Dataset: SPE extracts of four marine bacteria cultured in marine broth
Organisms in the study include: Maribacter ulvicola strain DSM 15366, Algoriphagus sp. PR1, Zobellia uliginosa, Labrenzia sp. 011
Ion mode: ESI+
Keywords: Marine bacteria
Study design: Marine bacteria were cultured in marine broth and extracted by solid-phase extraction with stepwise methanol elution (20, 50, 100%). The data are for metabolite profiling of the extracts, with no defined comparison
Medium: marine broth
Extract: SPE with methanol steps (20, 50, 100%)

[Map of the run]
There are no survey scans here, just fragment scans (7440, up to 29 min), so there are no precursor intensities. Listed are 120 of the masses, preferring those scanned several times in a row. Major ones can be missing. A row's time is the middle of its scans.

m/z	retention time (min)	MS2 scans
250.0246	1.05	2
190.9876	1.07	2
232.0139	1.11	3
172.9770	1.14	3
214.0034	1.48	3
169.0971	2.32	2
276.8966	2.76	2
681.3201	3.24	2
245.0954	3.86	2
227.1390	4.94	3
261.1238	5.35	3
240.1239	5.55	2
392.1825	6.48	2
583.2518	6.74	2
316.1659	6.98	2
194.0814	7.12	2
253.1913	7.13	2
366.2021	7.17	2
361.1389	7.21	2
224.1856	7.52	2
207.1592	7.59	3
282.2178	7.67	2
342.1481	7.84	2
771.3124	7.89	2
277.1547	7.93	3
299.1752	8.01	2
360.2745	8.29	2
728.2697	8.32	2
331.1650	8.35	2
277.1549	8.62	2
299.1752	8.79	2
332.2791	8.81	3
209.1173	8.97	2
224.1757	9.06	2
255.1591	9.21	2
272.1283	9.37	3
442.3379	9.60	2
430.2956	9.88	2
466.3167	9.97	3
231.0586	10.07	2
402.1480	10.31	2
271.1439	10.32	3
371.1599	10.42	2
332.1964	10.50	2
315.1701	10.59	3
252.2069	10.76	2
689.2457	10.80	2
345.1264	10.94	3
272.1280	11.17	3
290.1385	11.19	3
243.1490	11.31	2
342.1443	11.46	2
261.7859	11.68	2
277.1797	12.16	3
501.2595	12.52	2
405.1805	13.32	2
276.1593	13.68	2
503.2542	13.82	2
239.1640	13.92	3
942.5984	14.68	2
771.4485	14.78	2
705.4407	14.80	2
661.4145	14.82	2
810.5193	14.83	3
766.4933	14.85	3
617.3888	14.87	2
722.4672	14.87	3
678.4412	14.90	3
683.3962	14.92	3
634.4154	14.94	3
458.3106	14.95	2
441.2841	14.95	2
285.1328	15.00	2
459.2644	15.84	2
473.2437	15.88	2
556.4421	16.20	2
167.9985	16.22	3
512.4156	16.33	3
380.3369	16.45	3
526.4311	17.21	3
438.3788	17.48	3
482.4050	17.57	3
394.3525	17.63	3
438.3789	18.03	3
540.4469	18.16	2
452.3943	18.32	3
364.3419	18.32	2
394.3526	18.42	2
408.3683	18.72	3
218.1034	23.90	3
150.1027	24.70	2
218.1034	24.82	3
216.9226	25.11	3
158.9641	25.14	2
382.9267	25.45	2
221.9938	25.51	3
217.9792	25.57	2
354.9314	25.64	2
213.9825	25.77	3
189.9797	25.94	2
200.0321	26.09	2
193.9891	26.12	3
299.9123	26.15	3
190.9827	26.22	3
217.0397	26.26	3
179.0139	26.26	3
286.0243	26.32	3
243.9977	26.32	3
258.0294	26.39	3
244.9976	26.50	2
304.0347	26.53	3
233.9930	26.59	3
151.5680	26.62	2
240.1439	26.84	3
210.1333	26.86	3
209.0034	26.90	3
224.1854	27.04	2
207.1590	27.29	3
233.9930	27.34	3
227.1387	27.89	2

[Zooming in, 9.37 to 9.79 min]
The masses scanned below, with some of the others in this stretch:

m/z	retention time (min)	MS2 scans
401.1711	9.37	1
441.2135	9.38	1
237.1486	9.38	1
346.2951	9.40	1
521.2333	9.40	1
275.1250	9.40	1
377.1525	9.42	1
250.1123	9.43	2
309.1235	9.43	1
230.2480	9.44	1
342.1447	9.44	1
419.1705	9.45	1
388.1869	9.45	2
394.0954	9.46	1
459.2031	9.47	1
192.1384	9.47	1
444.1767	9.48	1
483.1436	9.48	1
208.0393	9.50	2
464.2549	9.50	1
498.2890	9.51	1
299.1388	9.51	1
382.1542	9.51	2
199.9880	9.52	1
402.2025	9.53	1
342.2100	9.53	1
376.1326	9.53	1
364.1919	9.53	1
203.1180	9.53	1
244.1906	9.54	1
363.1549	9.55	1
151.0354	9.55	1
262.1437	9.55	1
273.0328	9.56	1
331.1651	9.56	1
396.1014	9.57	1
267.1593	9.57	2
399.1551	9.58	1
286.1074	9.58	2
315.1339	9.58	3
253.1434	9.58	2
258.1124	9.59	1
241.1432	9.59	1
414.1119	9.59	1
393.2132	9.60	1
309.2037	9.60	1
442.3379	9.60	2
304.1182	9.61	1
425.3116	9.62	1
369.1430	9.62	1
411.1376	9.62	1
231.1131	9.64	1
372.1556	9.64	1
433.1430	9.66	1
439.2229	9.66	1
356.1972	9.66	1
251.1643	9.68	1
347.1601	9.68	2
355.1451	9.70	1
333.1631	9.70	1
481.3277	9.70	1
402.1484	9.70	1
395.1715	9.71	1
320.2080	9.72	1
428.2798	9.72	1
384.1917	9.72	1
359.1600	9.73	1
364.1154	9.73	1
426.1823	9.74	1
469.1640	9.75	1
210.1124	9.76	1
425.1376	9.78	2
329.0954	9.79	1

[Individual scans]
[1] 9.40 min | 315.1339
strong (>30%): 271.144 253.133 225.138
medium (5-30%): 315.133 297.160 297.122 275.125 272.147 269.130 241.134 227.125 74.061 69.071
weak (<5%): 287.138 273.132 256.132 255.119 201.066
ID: Ion C17H19N2O4+, likely [M+H]+ of C17H18N2O4; structure open. (p = 0.85).
Peak formulas, by exact mass:
  m/z 315.133 precursor
  m/z 297.122 C17H17N2O3+ (H2O lost)
  m/z 271.144 C16H19N2O2+ (CO2 lost)
  m/z 269.130 C16H17N2O2+ (CH2O2 lost)
  m/z 253.133 C16H17N2O+ (CH2O3 lost)
  m/z 241.134 C15H17N2O+ (C2H2O3 lost)
  m/z 225.138 C15H17N2+ (C2H2O4 lost)
  m/z 201.066 C11H9N2O2+
  m/z 74.061 C3H8NO+
  m/z 69.071 C5H9+

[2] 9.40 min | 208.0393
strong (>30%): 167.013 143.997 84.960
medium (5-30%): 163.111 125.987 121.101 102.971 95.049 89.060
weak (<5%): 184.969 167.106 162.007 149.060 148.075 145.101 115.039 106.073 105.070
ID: Reads as inorganic or metal-containing ion. (p = 0.80)

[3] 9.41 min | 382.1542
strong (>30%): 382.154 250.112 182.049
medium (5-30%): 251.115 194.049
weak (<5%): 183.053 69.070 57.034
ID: [M+H]+ of C16H23N5O4S, probably CSc1nc(NCC=C(C)C)c2ncn(C3OC(CO)C(O)C3O)c2n1. (p = 0.75). Class: Purine nucleosides.
Peak formulas, by exact mass:
  m/z 382.154 precursor
  m/z 250.112 C11H16N5S+ (piece *n1cnc2c(NCC=C(C)C)nc(SC)nc21)
  m/z 194.049 C7H8N5S+
  m/z 182.049 C6H8N5S+
Possible structures for C16H23N5O4S [M+H]+ (probability):
  CSc1nc(NCC=C(C)C)c2ncn(C3OC(CO)C(O)C3O)c2n1 0.75
  something else 0.25

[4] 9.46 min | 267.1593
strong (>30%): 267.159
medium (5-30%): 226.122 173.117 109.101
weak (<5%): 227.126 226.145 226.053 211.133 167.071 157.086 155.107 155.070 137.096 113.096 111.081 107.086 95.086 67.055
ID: Ion C15H23O4+, likely [M+H]+ of C15H22O4; structure open. (p = 0.79).
Peak formulas, by exact mass:
  m/z 267.159 precursor
  m/z 211.133 C12H19O3+ (C3H4O lost)
  m/z 173.117 C9H17O3+ (C6H6O lost)
  m/z 167.071 C9H11O3+
  m/z 157.086 C8H13O3+
  m/z 155.107 C9H15O2+
  m/z 155.070 C8H11O3+
  m/z 137.096 C9H13O+
  m/z 109.101 C8H13+
  m/z 95.086 C7H11+
  m/z 67.055 C5H7+

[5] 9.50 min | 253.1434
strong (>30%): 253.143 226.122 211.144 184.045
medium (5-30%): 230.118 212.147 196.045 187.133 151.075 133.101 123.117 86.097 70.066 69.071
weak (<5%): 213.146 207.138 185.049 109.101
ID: Fragments with one fitting formula: 133.101 C10H13+, 123.117 C9H15+, 109.101 C8H13+, 86.097 C5H12N+, 70.066 C4H8N+, 69.071 C5H9+. Commonly read as 86.097 (leucine or isoleucine immonium), though other structures fit.

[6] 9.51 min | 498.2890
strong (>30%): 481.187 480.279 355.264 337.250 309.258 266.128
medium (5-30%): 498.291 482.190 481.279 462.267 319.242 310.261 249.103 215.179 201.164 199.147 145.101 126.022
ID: Ion C26H44NO6S+, likely [M+H]+ of C26H43NO6S; structure open. (p = 0.82). Class: Steroids and steroid derivatives.
Peak formulas, by exact mass:
  m/z 498.291 precursor
  m/z 480.279 C26H42NO5S+ (H2O lost)
  m/z 462.267 C26H40NO4S+ (2 H2O lost)
  m/z 355.264 C24H35O2+
  m/z 319.242 C24H31+
  m/z 309.258 C23H33+
  m/z 215.179 C16H23+
  m/z 201.164 C15H21+
  m/z 199.147 C15H19+
  m/z 145.101 C11H13+
  m/z 126.022 C2H8NO3S+

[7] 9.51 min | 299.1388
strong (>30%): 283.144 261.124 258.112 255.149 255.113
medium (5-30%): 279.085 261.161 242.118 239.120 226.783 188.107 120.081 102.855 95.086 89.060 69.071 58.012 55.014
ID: Tentative composition C17H19N2O3+. (p = 0.73).
Peak formulas, by exact mass:
  m/z 261.124 C14H17N2O3+ (C3H2 lost)
  m/z 258.112 C15H16NO3+ (C2H3N lost)
  m/z 255.149 C16H19N2O+ (CO2 lost)
  m/z 255.113 C15H15N2O2+ (C2H4O lost)
  m/z 242.118 C15H16NO2+ (C2H3NO lost)
  m/z 188.107 C12H14NO+
  m/z 120.081 C8H10N+
  m/z 95.086 C7H11+
  m/z 69.071 C5H9+

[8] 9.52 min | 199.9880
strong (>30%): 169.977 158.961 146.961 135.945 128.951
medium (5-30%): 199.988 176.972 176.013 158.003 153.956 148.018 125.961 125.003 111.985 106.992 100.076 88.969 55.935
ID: Likely iron adduct ion: FeC5H8N2O3+. (p = 0.93)

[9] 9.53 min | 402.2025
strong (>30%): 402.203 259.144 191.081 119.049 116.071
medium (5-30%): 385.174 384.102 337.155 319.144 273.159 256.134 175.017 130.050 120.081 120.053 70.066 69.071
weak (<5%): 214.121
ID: Ion C21H28N3O5+, likely [M+H]+ of C21H27N3O5; structure open. (p = 0.72).
Peak formulas, by exact mass:
  m/z 402.203 precursor
  m/z 385.174 C21H25N2O5+ (NH3 lost)
  m/z 337.155 C20H21N2O3+
  m/z 319.144 C20H19N2O2+
  m/z 273.159 C16H21N2O2+
  m/z 259.144 C15H19N2O2+
  m/z 256.134 C16H18NO2+
  m/z 191.081 C10H11N2O2+
  m/z 130.050 C5H8NO3+
  m/z 120.081 C8H10N+
  m/z 119.049 C8H7O+
  m/z 116.071 C5H10NO2+
  m/z 70.066 C4H8N+
  m/z 69.071 C5H9+

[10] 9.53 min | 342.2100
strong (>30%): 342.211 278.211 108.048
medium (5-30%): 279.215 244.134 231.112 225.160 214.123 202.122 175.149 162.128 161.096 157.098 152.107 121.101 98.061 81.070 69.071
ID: Tentative composition C18H32NO3S+. (p = 0.58).
Peak formulas, by exact mass:
  m/z 342.211 precursor
  m/z 278.211 C17H28NO2+ (CH4OS lost)
  m/z 175.149 C13H19+
  m/z 162.128 C11H16N+
  m/z 161.096 C11H13O+
  m/z 152.107 C9H14NO+
  m/z 121.101 C9H13+
  m/z 108.048 C3H10NOS+
  m/z 98.061 C5H8NO+
  m/z 81.070 C6H9+
  m/z 69.071 C5H9+

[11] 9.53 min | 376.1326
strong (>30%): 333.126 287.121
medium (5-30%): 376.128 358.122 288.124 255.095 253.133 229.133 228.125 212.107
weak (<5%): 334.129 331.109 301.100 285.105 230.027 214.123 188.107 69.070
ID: Tentative composition C18H22N3O4S+. (p = 0.60).
Peak formulas, by exact mass:
  m/z 358.122 C18H20N3O3S+ (H2O lost)
  m/z 333.126 C17H21N2O3S+ (HNCO lost)
  m/z 301.100 C16H17N2O2S+ (C2H5NO2 lost)
  m/z 287.121 C16H19N2OS+ (C2H3NO3 lost)
  m/z 285.105 C16H17N2OS+ (C2H5NO3 lost)
  m/z 255.095 C15H15N2S+
  m/z 253.133 C16H17N2O+
  m/z 229.133 C14H17N2O+
  m/z 228.125 C14H16N2O+•
  m/z 214.123 C14H16NO+
  m/z 188.107 C12H14NO+
  m/z 69.070 C5H9+

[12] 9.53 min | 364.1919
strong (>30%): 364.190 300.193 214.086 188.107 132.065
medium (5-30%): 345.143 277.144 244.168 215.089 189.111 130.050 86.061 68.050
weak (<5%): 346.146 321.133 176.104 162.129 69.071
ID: Fragments with one fitting formula: 132.065 C5H10NO3+, 130.050 C5H8NO3+, 86.061 C4H8NO+, 68.050 C4H6N+.

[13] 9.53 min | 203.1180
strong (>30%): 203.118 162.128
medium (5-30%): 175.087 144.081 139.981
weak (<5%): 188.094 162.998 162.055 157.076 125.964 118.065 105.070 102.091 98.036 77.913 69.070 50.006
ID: Precursor loses C2H4 to 175.087. Fragments with one fitting formula: 144.081 C10H10N+, 105.070 C8H9+.

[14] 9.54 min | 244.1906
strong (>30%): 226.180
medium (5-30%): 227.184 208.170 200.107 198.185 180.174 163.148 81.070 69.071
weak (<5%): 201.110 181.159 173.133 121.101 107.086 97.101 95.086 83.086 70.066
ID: Ion C13H26NO3+, likely [M+H]+ of C13H25NO3; structure open. (p = 0.96). Class: Fatty Acyls.
Peak formulas, by exact mass:
  m/z 226.180 C13H24NO2+ (H2O lost)
  m/z 208.170 C13H22NO+ (2 H2O lost)
  m/z 198.185 C12H24NO+ (CH2O2 lost)
  m/z 181.159 C12H21O+ (CH5NO2 lost)
  m/z 180.174 C12H22N+ (CH2O2 + H2O lost)
  m/z 163.148 C12H19+
  m/z 95.086 C7H11+
  m/z 83.086 C6H11+
  m/z 81.070 C6H9+
  m/z 69.071 C5H9+
Possible structures for C13H25NO3 [M+H]+ (probability):
  13-amino-13-oxotridecanoic acid, NC(=O)CCCCCCCCCCCC(=O)O (in silico) 0.21
  something else 0.79

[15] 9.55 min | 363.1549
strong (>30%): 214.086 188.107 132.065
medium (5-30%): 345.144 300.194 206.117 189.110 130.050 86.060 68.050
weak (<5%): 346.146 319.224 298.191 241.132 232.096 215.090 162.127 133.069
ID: Candidate ion formulas, none certain: C18H23N2O6+, score 0.85. The first would be C18H22N2O6 as [M+H]+. If C18H23N2O6+: peaks explained: 345.144 C18H21N2O5+, 214.086 C13H12NO2+, 206.117 C12H16NO2+, 188.107 C12H14NO+, 132.065 C5H10NO3+, 130.050 C5H8NO3+, 86.060 C4H8NO+, 68.050 C4H6N+. Precursor loses H2O to 345.144.

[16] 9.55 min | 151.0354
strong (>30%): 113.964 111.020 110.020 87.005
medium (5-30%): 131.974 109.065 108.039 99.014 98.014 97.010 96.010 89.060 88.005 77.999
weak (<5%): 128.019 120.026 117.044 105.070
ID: Unassigned.

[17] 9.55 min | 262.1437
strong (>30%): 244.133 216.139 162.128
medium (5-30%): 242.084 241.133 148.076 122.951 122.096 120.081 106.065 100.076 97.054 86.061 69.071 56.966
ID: Ion C15H20NO3+, likely [M+H]+ of C15H19NO3; structure open. (p = 0.94). Class: Benzene and substituted derivatives.
Peak formulas, by exact mass:
  m/z 244.133 C15H18NO2+ (H2O lost)
  m/z 216.139 C14H18NO+ (CH2O2 lost)
  m/z 162.128 C11H16N+
  m/z 148.076 C9H10NO+
  m/z 122.096 C8H12N+
  m/z 120.081 C8H10N+
  m/z 106.065 C7H8N+
  m/z 100.076 C5H10NO+
  m/z 86.061 C4H8NO+
  m/z 69.071 C5H9+

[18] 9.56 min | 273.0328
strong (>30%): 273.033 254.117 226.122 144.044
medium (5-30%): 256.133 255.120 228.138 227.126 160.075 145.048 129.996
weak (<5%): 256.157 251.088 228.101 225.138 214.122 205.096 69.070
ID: Ion C13H9N2O3S+, likely [M+H]+ of C13H8N2O3S; structure open.

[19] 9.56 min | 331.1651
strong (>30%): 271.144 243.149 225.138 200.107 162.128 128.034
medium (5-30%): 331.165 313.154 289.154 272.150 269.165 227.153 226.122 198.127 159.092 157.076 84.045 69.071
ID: Ion C18H23N2O4+, likely [M+H]+ of C18H22N2O4; structure open. (p = 0.95).
Peak formulas, by exact mass:
  m/z 331.165 precursor
  m/z 313.154 C18H21N2O3+ (H2O lost)
  m/z 289.154 C16H21N2O3+ (C2H2O lost)
  m/z 271.144 C16H19N2O2+ (C2H4O2 lost)
  m/z 269.165 C17H21N2O+ (CH2O3 lost)
  m/z 243.149 C15H19N2O+ (C3H4O3 lost)
  m/z 227.153 C15H19N2+
  m/z 226.122 C15H16NO+
  m/z 225.138 C15H17N2+
  m/z 200.107 C13H14NO+
  m/z 198.127 C14H16N+
  m/z 162.128 C11H16N+
  m/z 159.092 C10H11N2+
  m/z 157.076 C10H9N2+
  m/z 128.034 C5H6NO3+
  m/z 84.045 C4H6NO+
  m/z 69.071 C5H9+

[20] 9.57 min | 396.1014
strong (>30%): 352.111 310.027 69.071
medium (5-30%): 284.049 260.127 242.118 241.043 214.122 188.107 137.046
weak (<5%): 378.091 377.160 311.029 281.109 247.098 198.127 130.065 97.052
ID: Candidate ion formulas, none certain: C20H18N3O4S+, score 0.75. The first would be C20H17N3O4S as [M+H]+. If C20H18N3O4S+: assigned product ions: 352.111 C19H18N3O2S+, 310.027 C15H8N3O3S+, 284.049 C14H10N3O2S+, 247.098 C14H15O4+, 241.043 C13H9N2OS+, 188.107 C12H14NO+, 130.065 C9H8N+, 69.071 C5H9+. Precursor loses CO2 to 352.111.

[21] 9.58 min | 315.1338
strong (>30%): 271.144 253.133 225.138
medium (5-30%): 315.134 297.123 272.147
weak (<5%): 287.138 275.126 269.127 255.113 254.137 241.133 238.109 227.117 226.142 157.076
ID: Ion C17H19N2O4+, likely [M+H]+ of C17H18N2O4; structure open. (p = 0.86).
Peak formulas, by exact mass:
  m/z 315.134 precursor
  m/z 297.123 C17H17N2O3+ (H2O lost)
  m/z 271.144 C16H19N2O2+ (CO2 lost)
  m/z 255.113 C15H15N2O2+ (C2H4O2 lost)
  m/z 253.133 C16H17N2O+ (CH2O3 lost)
  m/z 225.138 C15H17N2+ (C2H2O4 lost)

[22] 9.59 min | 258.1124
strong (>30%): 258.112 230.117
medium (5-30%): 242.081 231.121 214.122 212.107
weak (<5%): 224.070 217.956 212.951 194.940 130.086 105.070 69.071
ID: Ion formula C15H16NO3+; adduct and structure open. (p = 1.00).
Peak formulas, by exact mass:
  m/z 258.112 precursor
  m/z 242.081 C14H12NO3+ (CH4 lost)
  m/z 230.117 C14H16NO2+ (CO lost)
  m/z 214.122 C14H16NO+ (CO2 lost)
  m/z 212.107 C14H14NO+ (CH2O2 lost)
  m/z 105.070 C8H9+

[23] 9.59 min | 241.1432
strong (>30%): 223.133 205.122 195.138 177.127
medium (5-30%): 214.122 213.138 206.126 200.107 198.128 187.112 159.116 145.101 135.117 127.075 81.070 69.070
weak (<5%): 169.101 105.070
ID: Ion C13H21O4+, likely [M+H]+ of C13H20O4; structure open. (p = 0.90).
Peak formulas, by exact mass:
  m/z 223.133 C13H19O3+ (H2O lost)
  m/z 205.122 C13H17O2+ (2 H2O lost)
  m/z 195.138 C12H19O2+ (CH2O2 lost)
  m/z 187.112 C13H15O+ (3 H2O lost)
  m/z 177.127 C12H17O+ (CH2O2 + H2O lost)
  m/z 169.101 C13H13+
  m/z 159.116 C12H15+
  m/z 145.101 C11H13+
  m/z 135.117 C10H15+
  m/z 127.075 C7H11O2+
  m/z 105.070 C8H9+
  m/z 81.070 C6H9+
  m/z 69.070 C5H9+

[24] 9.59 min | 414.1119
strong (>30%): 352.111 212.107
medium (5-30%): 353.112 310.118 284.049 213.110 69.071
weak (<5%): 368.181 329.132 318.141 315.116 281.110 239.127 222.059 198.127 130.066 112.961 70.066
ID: Candidate ion formulas, none certain: C20H20N3O5S+, score 0.76. The first would be C20H19N3O5S as [M+H]+. If C20H20N3O5S+: fragments: 352.111 C19H18N3O2S+, 310.118 C17H16N3O3+, 284.049 C14H10N3O2S+, 281.110 C17H17N2S+, 198.127 C14H16N+, 69.071 C5H9+.

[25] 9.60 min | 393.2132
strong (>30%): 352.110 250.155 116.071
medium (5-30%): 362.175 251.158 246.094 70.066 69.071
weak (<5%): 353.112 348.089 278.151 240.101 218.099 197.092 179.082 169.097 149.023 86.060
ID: Tentative composition C19H29N4O5+. (p = 0.60). Class: Carboxylic acids and derivatives.
Peak formulas, by exact mass:
  m/z 250.155 C13H20N3O2+
  m/z 116.071 C5H10NO2+
  m/z 86.060 C4H8NO+
  m/z 70.066 C4H8N+
  m/z 69.071 C5H9+

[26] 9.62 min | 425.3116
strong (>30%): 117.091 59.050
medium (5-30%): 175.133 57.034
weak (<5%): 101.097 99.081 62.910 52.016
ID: C21H44O8, seen as [M+H]+; assigned to PPG (7), CC(O)COC(C)COC(C)COC(C)COC(C)COC(C)COC(C)CO. (p = 0.97). Class: Organooxygen compounds.
Peak formulas, by exact mass:
  m/z 175.133 C9H19O3+
  m/z 117.091 C6H13O2+
  m/z 59.050 C3H7O+
  m/z 57.034 C3H5O+
Possible structures for C21H44O8 [M+H]+ (probability):
  PPG (7), CC(O)COC(C)COC(C)COC(C)COC(C)COC(C)COC(C)CO 0.97
  something else 0.03

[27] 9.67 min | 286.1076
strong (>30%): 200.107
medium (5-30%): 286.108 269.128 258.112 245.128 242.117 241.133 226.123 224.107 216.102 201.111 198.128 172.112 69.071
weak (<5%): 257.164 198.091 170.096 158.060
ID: Ion C16H16NO4+, likely [M+H]+ of C16H15NO4; structure open. (p = 0.76).
Peak formulas, by exact mass:
  m/z 286.108 precursor
  m/z 258.112 C15H16NO3+ (CO lost)
  m/z 242.117 C15H16NO2+ (CO2 lost)
  m/z 224.107 C15H14NO+ (CH2O3 lost)
  m/z 216.102 C13H14NO2+ (C3H2O2 lost)
  m/z 200.107 C13H14NO+ (C3H2O3 lost)
  m/z 198.128 C14H16N+ (C2O4 lost)
  m/z 198.091 C13H12NO+ (C3H4O3 lost)
  m/z 172.112 C12H14N+
  m/z 170.096 C12H12N+
  m/z 158.060 C10H8NO+
  m/z 69.071 C5H9+

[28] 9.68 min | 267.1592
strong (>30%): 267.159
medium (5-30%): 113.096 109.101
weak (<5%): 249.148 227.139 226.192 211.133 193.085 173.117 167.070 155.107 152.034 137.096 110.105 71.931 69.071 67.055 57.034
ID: Ion formula C15H23O4+; adduct and structure open. (p = 1.00).
Peak formulas, by exact mass:
  m/z 267.159 precursor
  m/z 211.133 C12H19O3+ (C3H4O lost)
  m/z 173.117 C9H17O3+ (C6H6O lost)
  m/z 167.070 C9H11O3+
  m/z 155.107 C9H15O2+
  m/z 137.096 C9H13O+
  m/z 113.096 C7H13O+
  m/z 109.101 C8H13+
  m/z 67.055 C5H7+
  m/z 57.034 C3H5O+

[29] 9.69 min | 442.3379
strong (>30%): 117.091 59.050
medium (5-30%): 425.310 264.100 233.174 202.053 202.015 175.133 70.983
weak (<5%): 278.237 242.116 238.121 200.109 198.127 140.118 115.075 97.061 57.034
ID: Comes out with scan 26, and the two masses fit one molecule, C21H44O8, as [M+H]+ there and [M+NH4]+ here. [M+NH4]+ of C21H44O8, probably PPG (7), CC(O)COC(C)COC(C)COC(C)COC(C)COC(C)COC(C)CO. (p = 0.82). Class: Organooxygen compounds.
Peak formulas, by exact mass:
  m/z 425.310 C21H45O8+ (NH3 lost)
  m/z 233.174 C12H25O4+
  m/z 198.127 C14H16N+
  m/z 175.133 C9H19O3+
  m/z 117.091 C6H13O2+
  m/z 59.050 C3H7O+
Possible structures for C21H44O8 [M+NH4]+ (probability):
  PPG (7), CC(O)COC(C)COC(C)COC(C)COC(C)COC(C)COC(C)CO 0.82
  CC(O)COCC(C)OCC(C)OCC(C)OCC(C)OCC(C)OCC(C)O 0.03
  something else 0.15

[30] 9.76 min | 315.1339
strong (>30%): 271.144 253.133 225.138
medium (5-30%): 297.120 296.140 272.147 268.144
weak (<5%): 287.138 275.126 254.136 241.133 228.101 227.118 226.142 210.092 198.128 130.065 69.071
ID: Ion C17H19N2O4+, likely [M+H]+ of C17H18N2O4; structure open. (p = 0.86).
Peak formulas, by exact mass:
  m/z 271.144 C16H19N2O2+ (CO2 lost)
  m/z 253.133 C16H17N2O+ (CH2O3 lost)
  m/z 225.138 C15H17N2+ (C2H2O4 lost)
  m/z 198.128 C14H16N+
  m/z 130.065 C9H8N+

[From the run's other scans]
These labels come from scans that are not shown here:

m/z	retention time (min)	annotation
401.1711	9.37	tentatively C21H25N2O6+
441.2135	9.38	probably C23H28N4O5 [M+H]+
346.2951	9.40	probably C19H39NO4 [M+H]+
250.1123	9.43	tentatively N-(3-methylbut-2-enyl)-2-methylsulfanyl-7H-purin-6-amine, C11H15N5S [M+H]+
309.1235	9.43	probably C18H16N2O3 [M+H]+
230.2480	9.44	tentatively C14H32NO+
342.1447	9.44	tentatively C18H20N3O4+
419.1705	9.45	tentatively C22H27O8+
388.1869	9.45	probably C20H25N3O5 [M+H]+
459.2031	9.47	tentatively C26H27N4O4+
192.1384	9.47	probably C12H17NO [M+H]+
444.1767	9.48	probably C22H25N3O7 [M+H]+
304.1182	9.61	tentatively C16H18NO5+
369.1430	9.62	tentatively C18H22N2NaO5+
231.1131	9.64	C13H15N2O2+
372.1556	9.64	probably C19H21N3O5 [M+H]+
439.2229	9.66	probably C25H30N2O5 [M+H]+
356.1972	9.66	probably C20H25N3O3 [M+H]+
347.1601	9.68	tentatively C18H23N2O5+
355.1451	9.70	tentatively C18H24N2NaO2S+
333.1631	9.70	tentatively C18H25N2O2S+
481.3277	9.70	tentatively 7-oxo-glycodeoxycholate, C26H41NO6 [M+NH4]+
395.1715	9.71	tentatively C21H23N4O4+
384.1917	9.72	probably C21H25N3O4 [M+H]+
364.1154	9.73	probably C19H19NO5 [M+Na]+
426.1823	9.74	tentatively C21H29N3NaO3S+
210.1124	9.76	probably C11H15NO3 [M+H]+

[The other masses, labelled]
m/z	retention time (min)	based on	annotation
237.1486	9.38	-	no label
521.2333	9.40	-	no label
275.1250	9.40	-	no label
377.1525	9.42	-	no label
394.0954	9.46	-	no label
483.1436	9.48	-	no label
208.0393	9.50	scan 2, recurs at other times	probably an inorganic or metal-containing ion (perhaps background, or a peak's tail)
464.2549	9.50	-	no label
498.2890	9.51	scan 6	probably C26H43NO6S [M+H]+
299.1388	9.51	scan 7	tentatively C17H19N2O3+
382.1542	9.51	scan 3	likely CSc1nc(NCC=C(C)C)c2ncn(C3OC(CO)C(O)C3O)c2n1, C16H23N5O4S [M+H]+
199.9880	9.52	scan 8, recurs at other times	probably an iron adduct ion (perhaps background, or a peak's tail)
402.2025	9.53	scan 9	probably C21H27N3O5 [M+H]+
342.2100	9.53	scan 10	tentatively C18H32NO3S+
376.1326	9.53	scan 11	tentatively C18H22N3O4S+
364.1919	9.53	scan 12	no label
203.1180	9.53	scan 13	no label
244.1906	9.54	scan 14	probably C13H25NO3 [M+H]+
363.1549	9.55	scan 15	no label
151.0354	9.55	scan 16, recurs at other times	no label (perhaps background, or a peak's tail)
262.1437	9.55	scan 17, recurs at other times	probably C15H19NO3 [M+H]+ (perhaps background, or a peak's tail)
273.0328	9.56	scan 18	probably C13H8N2O3S [M+H]+
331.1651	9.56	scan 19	probably C18H22N2O4 [M+H]+
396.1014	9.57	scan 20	no label
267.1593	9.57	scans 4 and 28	probably C15H22O4 [M+H]+
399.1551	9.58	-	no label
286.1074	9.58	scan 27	probably C16H15NO4 [M+H]+
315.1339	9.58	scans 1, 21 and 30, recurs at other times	probably C17H18N2O4 [M+H]+ (perhaps background, or a peak's tail)
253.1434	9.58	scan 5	no label
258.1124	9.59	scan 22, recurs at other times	C15H16NO3+ (perhaps background, or a peak's tail)
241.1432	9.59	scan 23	probably C13H20O4 [M+H]+
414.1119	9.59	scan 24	no label
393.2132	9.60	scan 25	tentatively C19H29N4O5+
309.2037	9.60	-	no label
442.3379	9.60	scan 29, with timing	probably [M+NH4]+ of the molecule that gives 425.3116 (PPG (7)), usually a lab contaminant
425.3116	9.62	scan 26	PPG (7), C21H44O8 [M+H]+, usually a lab contaminant
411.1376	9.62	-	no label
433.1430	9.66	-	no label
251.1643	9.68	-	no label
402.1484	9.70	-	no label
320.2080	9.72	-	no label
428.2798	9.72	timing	probably [M+H-2H2O]+ of the molecule that gives 481.3277 (tentatively 7-oxo-glycodeoxycholate)
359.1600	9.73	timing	probably [M+NH4]+ of the molecule that gives 364.1154 (C19H19NO5)
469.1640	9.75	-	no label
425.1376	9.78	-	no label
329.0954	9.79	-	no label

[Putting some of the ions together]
- At 9.62 min, 2 masses probably come from one molecule, PPG (7) (C21H44O8), usually a lab contaminant: 425.3116 [M+H]+ and 442.3379 [M+NH4]+.
- At 9.70 min, 2 masses probably come from one molecule, tentatively 7-oxo-glycodeoxycholate (C26H41NO6): 481.3277 [M+NH4]+ and 428.2798 [M+H-2H2O]+.
- At 9.73 min, 2 masses probably come from one molecule, C19H19NO5: 364.1154 [M+Na]+ and 359.1600 [M+NH4]+.